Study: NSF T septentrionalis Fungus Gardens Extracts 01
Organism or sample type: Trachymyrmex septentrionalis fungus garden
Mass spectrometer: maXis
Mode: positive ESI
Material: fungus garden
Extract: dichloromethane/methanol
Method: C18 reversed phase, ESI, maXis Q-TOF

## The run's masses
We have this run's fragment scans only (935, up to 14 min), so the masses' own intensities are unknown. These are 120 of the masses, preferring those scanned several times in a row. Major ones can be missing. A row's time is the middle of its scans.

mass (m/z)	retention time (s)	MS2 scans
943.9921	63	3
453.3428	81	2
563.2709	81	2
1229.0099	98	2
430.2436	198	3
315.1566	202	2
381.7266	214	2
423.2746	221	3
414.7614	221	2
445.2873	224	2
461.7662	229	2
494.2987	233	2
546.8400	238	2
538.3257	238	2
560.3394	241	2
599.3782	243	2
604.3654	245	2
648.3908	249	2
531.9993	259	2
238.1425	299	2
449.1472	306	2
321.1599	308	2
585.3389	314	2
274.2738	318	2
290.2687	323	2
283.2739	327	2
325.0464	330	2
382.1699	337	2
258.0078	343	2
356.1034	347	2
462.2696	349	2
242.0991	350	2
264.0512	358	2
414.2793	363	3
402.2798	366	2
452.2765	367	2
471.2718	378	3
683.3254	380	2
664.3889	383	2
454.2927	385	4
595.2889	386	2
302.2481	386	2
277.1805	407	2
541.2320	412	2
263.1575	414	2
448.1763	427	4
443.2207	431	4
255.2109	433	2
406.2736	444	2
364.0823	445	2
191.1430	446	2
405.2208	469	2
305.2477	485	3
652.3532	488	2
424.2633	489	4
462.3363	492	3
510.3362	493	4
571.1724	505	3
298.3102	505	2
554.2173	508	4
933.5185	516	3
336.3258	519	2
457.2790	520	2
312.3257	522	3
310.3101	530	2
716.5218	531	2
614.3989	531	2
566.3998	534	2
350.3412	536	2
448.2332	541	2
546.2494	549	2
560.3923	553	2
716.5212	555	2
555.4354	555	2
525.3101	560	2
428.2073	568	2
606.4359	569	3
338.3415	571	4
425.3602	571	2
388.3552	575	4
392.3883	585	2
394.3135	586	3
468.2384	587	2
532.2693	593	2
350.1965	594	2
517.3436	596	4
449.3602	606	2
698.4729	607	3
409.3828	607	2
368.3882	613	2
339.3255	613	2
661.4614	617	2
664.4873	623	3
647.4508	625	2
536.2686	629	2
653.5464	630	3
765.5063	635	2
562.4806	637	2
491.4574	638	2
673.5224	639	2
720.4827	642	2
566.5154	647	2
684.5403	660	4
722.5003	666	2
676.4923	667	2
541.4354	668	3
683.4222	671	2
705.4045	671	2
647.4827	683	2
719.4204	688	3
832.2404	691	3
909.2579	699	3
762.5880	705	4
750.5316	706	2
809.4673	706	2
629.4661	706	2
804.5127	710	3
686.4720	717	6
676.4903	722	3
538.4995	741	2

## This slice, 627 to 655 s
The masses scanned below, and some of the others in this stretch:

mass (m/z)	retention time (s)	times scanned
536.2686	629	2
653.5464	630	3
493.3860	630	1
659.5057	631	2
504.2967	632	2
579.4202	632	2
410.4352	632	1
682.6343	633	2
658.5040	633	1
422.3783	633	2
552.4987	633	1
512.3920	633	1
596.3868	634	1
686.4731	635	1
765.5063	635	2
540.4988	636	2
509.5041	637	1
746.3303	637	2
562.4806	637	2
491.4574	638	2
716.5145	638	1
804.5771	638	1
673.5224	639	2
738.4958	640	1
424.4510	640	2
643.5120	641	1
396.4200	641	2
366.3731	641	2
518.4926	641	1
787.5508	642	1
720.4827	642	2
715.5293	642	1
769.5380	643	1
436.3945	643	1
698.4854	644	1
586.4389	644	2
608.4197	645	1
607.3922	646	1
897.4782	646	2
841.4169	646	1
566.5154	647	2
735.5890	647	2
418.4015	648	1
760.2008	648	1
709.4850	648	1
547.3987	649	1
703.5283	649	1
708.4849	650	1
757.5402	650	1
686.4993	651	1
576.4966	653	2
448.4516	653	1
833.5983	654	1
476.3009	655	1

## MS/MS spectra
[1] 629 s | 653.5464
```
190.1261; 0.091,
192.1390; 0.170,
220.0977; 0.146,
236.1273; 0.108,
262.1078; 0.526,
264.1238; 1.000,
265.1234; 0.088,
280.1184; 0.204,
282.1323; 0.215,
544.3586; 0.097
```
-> Tentative composition C38H73N2O6+. Another ion of the same compound would help confirm this. Confidence 0.51.
Fragment ions:
  m/z 192.1390 C12H18NO+
  m/z 220.0977 C12H14NO3+
  m/z 236.1273 C13H18NO3+
  m/z 262.1078 C14H16NO4+
  m/z 264.1238 C14H18NO4+
  m/z 265.1234 C18H17O2+
  m/z 280.1184 C14H18NO5+
  m/z 282.1323 C14H20NO5+

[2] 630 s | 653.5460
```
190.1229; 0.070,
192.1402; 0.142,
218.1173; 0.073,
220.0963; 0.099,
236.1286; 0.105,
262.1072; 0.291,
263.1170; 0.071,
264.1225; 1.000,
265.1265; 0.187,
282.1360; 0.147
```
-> Tentative composition C38H73N2O6+. Another ion of the same compound would help confirm this. Confidence 0.63.
Fragment ions:
  m/z 190.1229 C12H16NO+
  m/z 218.1173 C13H16NO2+
  m/z 220.0963 C12H14NO3+
  m/z 236.1286 C13H18NO3+
  m/z 262.1072 C14H16NO4+
  m/z 264.1225 C14H18NO4+

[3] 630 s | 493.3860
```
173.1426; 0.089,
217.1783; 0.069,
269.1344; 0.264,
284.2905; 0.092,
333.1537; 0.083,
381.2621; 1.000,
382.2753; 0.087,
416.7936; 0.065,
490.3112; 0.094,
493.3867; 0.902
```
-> Likely formula C28H54O5 ([M+Na]+, ion C28H54NaO5+). A better scan would help confirm this. Confidence 0.78.
Ranked candidates for C28H54O5 [M+Na]+:
  2-ethylhexyl 6-[6-(2-ethylhexoxy)-6-oxohexoxy]hexanoate, CCCCC(CC)COC(=O)CCCCCOCCCCCC(=O)OCC(CC)CCCC, p=17%
  something else, p=83%
Fragment ions:
  m/z 269.1344 C12H22NaO5+
  m/z 381.2621 C20H38NaO5+
  m/z 493.3867 precursor

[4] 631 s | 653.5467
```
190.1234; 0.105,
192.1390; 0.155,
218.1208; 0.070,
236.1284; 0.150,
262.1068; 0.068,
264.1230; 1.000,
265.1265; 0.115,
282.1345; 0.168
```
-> Tentative composition C38H73N2O6+. Another ion of the same compound would help confirm this. Confidence 0.68.
Fragment ions:
  m/z 190.1234 C12H16NO+
  m/z 192.1390 C12H18NO+
  m/z 236.1284 C13H18NO3+
  m/z 262.1068 C14H16NO4+
  m/z 264.1230 C14H18NO4+
  m/z 282.1345 C14H20NO5+

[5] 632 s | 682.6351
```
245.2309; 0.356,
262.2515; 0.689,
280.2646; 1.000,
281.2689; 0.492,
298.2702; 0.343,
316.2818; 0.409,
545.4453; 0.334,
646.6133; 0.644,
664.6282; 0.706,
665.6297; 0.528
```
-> A weak lead: Cer 42:1;O4, C42H83NO5, [M+H]+.

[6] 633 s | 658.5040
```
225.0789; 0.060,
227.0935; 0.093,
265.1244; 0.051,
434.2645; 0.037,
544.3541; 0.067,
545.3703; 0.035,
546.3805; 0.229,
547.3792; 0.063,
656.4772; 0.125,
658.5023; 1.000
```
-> Tentative composition C38H69NNaO6+. Another ion of the same compound would help confirm this.

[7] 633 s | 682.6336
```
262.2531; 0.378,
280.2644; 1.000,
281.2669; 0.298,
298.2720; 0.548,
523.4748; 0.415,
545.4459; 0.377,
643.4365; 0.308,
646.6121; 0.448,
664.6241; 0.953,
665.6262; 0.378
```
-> Composition C42H84NO5+; not identified further. A better scan would help confirm this.

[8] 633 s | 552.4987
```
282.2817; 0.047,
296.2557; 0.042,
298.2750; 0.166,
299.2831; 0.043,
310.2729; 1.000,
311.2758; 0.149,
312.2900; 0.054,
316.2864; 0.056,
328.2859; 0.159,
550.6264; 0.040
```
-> Tentative composition C34H66NO4+. Confidence 0.57.
Fragment ions:
  m/z 298.2750 C18H36NO2+
  m/z 310.2729 C19H36NO2+
  m/z 312.2900 C19H38NO2+
  m/z 328.2859 C19H38NO3+

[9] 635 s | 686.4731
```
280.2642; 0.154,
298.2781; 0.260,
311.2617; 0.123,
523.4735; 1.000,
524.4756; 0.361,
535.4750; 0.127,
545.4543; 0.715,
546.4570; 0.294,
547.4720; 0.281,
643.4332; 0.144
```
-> A weak lead: PE 32:3, C37H68NO8P, [M+H]+. Confidence 0.57.
Fragment ions:
  m/z 280.2642 C18H34NO+
  m/z 311.2617 C22H33N+•
  m/z 523.4735 C33H63O4+
  m/z 545.4543 C35H61O4+
  m/z 547.4720 C35H63O4+
  m/z 643.4332 C35H64O8P+ (C2H5N lost)

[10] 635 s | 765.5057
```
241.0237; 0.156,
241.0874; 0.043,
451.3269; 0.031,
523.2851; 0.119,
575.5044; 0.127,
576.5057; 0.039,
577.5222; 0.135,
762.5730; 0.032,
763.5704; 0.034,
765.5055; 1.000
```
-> Tentative composition C41H75NaO9P+. Another ion of the same compound would help confirm this.

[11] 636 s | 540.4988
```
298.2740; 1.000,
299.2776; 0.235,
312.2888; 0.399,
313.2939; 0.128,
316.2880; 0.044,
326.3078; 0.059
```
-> Composition C33H66NO4+; not identified further. A better scan would help confirm this. Confidence 0.97.
Fragment ions:
  m/z 298.2740 C18H36NO2+
  m/z 312.2888 C19H38NO2+

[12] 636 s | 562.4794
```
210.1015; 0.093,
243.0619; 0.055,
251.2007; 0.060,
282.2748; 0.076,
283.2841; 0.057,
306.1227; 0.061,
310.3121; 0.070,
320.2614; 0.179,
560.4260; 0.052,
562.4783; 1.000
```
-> Composition C33H65NNaO4+; not identified further. Another ion of the same compound would help confirm this.

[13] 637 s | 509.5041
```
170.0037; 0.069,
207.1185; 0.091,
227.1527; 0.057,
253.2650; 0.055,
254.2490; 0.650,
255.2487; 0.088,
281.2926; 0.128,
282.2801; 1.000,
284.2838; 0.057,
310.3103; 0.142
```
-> Tentative composition C32H65N2O2+. Confidence 0.56.
Fragment ions:
  m/z 282.2801 C18H36NO+
  m/z 310.3103 C20H40NO+

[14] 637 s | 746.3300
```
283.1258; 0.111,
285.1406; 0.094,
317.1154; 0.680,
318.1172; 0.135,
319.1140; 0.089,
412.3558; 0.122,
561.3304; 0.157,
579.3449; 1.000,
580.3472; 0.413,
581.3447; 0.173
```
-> Ranked ion formulas (unconfirmed): C41H52N3O6S2+ 0.14.

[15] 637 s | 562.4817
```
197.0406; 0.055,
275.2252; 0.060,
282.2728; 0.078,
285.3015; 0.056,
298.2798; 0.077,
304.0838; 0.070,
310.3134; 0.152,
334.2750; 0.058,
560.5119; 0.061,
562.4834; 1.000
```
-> Tentative composition C33H65NNaO4+. Another ion of the same compound would help confirm this.

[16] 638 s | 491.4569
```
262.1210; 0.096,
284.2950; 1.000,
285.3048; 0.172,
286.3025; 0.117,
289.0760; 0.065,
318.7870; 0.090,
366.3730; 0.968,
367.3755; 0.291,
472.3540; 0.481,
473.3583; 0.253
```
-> Tentative composition C31H59N2O2+. Confidence 0.57.
Ranked candidates for C31H58N2O2 [M+H]+:
  N-cyclohexyl-N-(cyclohexylcarbamoyl)octadecanamide, CCCCCCCCCCCCCCCCCC(=O)N(C(=O)NC1CCCCC1)C1CCCCC1, p=20%
  something else, p=80%
Fragment ions:
  m/z 284.2950 C18H38NO+
  m/z 366.3730 C24H48NO+

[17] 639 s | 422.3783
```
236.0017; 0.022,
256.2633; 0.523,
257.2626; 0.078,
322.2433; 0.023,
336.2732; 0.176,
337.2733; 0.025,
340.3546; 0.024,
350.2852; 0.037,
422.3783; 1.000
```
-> Tentative composition C30H48N+. A better scan would help confirm this.

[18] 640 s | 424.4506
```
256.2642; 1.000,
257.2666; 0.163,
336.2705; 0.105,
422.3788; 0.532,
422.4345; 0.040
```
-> Likely formula C28H57NO ([M+H]+, ion C28H58NO+). Confidence 0.89.
Ranked candidates for C28H57NO [M+H]+:
  N-dodecylhexadecanamide, CCCCCCCCCCCCCCCC(=O)NCCCCCCCCCCCC, p=21%
  something else, p=79%
Fragment ions:
  m/z 256.2642 C16H34NO+

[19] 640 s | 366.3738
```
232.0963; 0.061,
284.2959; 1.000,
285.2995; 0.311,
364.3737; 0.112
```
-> Likely formula C24H47NO ([M+H]+, ion C24H48NO+). A better scan would help confirm this. Confidence 0.83.
Ranked candidates for C24H47NO [M+H]+:
  N-cyclohexyloctadecanamide, CCCCCCCCCCCCCCCCCC(=O)NC1CCCCC1, p=23%
  something else, p=77%
Fragment ions:
  m/z 284.2959 C18H38NO+ (C6H10 lost)

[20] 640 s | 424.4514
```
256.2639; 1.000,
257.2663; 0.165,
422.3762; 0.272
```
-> Tentatively N-dodecylhexadecanamide, CCCCCCCCCCCCCCCC(=O)NCCCCCCCCCCCC or a related isomer (C28H57NO, [M+H]+). A better scan would help confirm this. Confidence 0.65.
Fragment ions:
  m/z 256.2639 C16H34NO+

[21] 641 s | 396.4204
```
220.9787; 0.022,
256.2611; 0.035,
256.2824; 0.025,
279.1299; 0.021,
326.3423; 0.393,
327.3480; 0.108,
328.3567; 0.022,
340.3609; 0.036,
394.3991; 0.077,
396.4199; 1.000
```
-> Tentative composition C26H54NO+. A better scan would help confirm this. Confidence 0.86.
Ranked candidates for C26H53NO [M+H]+:
  N-(2-methylpropyl)docosanamide, CCCCCCCCCCCCCCCCCCCCCC(=O)NCC(C)C, p=21%
  N-butyldocosanamide, CCCCCCCCCCCCCCCCCCCCCC(=O)NCCCC, p=12%
  N-tert-butyldocosanamide, CCCCCCCCCCCCCCCCCCCCCC(=O)NC(C)(C)C, p=4%
  something else, p=63%
Fragment ions:
  m/z 326.3423 C21H44NO+ (C5H10 lost)
  m/z 328.3567 C21H46NO+ (C5H8 lost)
  m/z 396.4199 precursor

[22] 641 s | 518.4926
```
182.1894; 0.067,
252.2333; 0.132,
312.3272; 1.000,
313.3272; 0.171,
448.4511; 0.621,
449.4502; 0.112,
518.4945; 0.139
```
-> Tentative composition C34H64NO2+. A better scan would help confirm this. Confidence 0.80.
Fragment ions:
  m/z 182.1894 C12H24N+
  m/z 312.3272 C20H42NO+
  m/z 448.4511 C30H58NO+ (C4H6O lost)
  m/z 518.4945 precursor

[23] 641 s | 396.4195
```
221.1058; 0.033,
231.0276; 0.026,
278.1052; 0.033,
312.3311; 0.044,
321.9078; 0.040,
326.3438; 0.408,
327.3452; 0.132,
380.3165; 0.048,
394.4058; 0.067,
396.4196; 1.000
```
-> Tentative composition C26H54NO+. A better scan would help confirm this.

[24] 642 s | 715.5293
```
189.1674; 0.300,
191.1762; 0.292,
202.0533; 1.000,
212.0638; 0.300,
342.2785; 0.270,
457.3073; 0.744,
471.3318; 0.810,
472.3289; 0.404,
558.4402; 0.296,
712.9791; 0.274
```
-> Ranked ion formulas (unconfirmed): C39H75N2O7S+ 0.10.

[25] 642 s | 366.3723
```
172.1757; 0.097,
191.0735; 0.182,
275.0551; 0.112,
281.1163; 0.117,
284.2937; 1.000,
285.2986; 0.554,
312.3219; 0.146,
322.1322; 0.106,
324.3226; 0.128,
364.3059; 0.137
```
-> Tentative composition C24H48NO+.

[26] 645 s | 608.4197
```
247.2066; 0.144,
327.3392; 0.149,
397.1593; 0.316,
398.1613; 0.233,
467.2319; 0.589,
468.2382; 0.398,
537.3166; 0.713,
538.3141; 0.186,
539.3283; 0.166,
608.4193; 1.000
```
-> Tentative composition C36H60NNaO3P+. Another ion of the same compound would help confirm this. Some main peaks are unassigned, so the spectrum may be mixed.

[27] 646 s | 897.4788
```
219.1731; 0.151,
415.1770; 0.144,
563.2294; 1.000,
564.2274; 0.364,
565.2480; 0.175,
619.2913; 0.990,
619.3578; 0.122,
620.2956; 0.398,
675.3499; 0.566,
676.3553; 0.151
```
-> Tentative composition C53H69O12+. Confidence 0.57.
Ranked candidates for C53H68O12 [M+H]+:
  CC(C)(C)c1cc(CCC(=O)OCC(COC(=O)CCc2ccc(O)cc2)(COC(=O)CCc2ccc(O)cc2)COC(=O)CCc2cc(C(C)(C)C)c(O)c(C(C)(C)C)c2)ccc1O (in silico), p=14%
  something else, p=86%
Fragment ions:
  m/z 219.1731 C15H23O+
  m/z 563.2294 C32H35O9+
  m/z 619.2913 C36H43O9+
  m/z 675.3499 C40H51O9+

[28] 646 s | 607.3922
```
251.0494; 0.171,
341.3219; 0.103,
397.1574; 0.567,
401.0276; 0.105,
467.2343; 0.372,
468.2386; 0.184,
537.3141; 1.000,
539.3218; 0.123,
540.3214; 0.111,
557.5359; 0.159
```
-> Tentative composition C38H56O4P+. A better scan would help confirm this. Confidence 0.77.
Fragment ions:
  m/z 397.1574 C23H26O4P+
  m/z 467.2343 C28H36O4P+
  m/z 537.3141 C33H46O4P+ (C5H10 lost)

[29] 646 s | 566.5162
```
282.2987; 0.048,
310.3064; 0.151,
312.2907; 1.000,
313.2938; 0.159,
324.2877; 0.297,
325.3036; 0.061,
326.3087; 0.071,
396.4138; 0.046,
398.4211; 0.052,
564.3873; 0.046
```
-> Ranked ion formulas (unconfirmed): C35H68NO4+ 0.16.

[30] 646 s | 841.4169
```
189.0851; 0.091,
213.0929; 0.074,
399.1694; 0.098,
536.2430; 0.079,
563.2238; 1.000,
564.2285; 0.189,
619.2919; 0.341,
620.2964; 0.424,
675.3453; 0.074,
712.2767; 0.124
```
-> Tentative composition C49H61O12+. A better scan would help confirm this.

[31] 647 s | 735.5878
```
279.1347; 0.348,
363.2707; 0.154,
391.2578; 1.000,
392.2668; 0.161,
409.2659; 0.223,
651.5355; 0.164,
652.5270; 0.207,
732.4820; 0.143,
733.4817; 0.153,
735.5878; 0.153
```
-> Tentative composition C43H79N2O7+. Confidence 0.57.
Fragment ions:
  m/z 279.1347 C14H19N2O4+
  m/z 391.2578 C22H35N2O4+
  m/z 392.2668 C22H36N2O4+•
  m/z 735.5878 precursor

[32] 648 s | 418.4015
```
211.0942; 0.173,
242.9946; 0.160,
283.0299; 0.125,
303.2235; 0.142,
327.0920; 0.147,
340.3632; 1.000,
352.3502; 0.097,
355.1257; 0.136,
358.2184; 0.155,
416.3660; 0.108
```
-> Tentative composition C26H53NNaO+. Another ion of the same compound would help confirm this. Some main peaks are unassigned, so the spectrum may be mixed.

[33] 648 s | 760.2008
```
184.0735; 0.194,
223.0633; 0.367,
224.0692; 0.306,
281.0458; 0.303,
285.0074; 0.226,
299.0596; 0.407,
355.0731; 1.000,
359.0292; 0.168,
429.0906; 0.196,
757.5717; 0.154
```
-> Reads as siloxane background ion. A better scan would help confirm this. Confidence 0.93.

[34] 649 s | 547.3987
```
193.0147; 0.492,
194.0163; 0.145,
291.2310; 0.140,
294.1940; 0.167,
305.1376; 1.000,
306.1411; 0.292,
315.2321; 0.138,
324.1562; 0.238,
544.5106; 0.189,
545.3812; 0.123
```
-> Likely formula C33H54O6 ([M+H]+, ion C33H55O6+).

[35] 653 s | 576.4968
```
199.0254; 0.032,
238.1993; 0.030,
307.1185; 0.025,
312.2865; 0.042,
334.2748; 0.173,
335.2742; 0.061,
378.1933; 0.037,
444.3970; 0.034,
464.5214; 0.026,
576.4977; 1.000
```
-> Ranked ion formulas (unconfirmed): C36H66NO4+ 0.24.

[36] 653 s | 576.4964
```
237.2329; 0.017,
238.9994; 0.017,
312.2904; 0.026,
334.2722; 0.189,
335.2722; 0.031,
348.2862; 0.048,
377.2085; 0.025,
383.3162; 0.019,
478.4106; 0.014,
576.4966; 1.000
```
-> Ranked ion formulas (unconfirmed): C36H66NO4+ 0.26.

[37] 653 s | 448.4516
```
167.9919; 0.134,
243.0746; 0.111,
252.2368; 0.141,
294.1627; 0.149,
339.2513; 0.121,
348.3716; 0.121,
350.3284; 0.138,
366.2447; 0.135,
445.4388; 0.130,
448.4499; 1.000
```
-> Tentative composition C30H58NO+. A better scan would help confirm this.

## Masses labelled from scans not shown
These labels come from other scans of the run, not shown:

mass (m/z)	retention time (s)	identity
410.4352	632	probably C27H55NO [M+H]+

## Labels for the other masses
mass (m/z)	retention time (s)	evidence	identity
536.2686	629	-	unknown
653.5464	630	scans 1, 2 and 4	tentatively C38H73N2O6+
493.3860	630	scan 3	probably C28H54O5 [M+Na]+
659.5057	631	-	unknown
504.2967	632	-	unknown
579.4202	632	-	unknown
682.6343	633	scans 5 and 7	tentatively Cer 42:1;O4, C42H83NO5 [M+H]+
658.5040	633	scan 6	tentatively C38H69NNaO6+
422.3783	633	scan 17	tentatively C30H48N+
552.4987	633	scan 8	tentatively C34H66NO4+
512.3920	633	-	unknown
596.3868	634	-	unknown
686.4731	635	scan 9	tentatively PE 32:3, C37H68NO8P [M+H]+
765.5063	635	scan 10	tentatively C41H75NaO9P+
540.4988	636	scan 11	probably C33H66NO4+
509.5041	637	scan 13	tentatively C32H65N2O2+
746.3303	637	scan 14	unknown
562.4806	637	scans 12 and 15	probably C33H65NNaO4+
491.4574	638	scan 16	tentatively C31H59N2O2+
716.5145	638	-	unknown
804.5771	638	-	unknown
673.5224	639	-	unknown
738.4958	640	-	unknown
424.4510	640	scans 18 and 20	tentatively N-dodecylhexadecanamide or an isomer, C28H57NO [M+H]+, usually a lab contaminant
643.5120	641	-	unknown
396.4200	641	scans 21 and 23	tentatively C26H54NO+
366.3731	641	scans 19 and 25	probably C24H47NO [M+H]+
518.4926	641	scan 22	tentatively C34H64NO2+
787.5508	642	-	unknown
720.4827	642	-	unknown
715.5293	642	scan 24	unknown
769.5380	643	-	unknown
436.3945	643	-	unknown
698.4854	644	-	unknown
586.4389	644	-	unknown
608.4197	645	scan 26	tentatively C36H60NNaO3P+ (the spectrum may be mixed)
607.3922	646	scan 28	tentatively C38H56O4P+
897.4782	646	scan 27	tentatively C53H69O12+
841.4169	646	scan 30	tentatively C49H61O12+
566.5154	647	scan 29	unknown
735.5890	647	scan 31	tentatively C43H79N2O7+
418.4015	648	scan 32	tentatively C26H53NNaO+ (the spectrum may be mixed)
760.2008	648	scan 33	probably a siloxane background ion
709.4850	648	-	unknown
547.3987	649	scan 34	probably C33H54O6 [M+H]+
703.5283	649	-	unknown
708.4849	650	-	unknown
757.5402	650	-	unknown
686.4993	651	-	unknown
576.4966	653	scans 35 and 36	unknown
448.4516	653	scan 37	tentatively C30H58NO+
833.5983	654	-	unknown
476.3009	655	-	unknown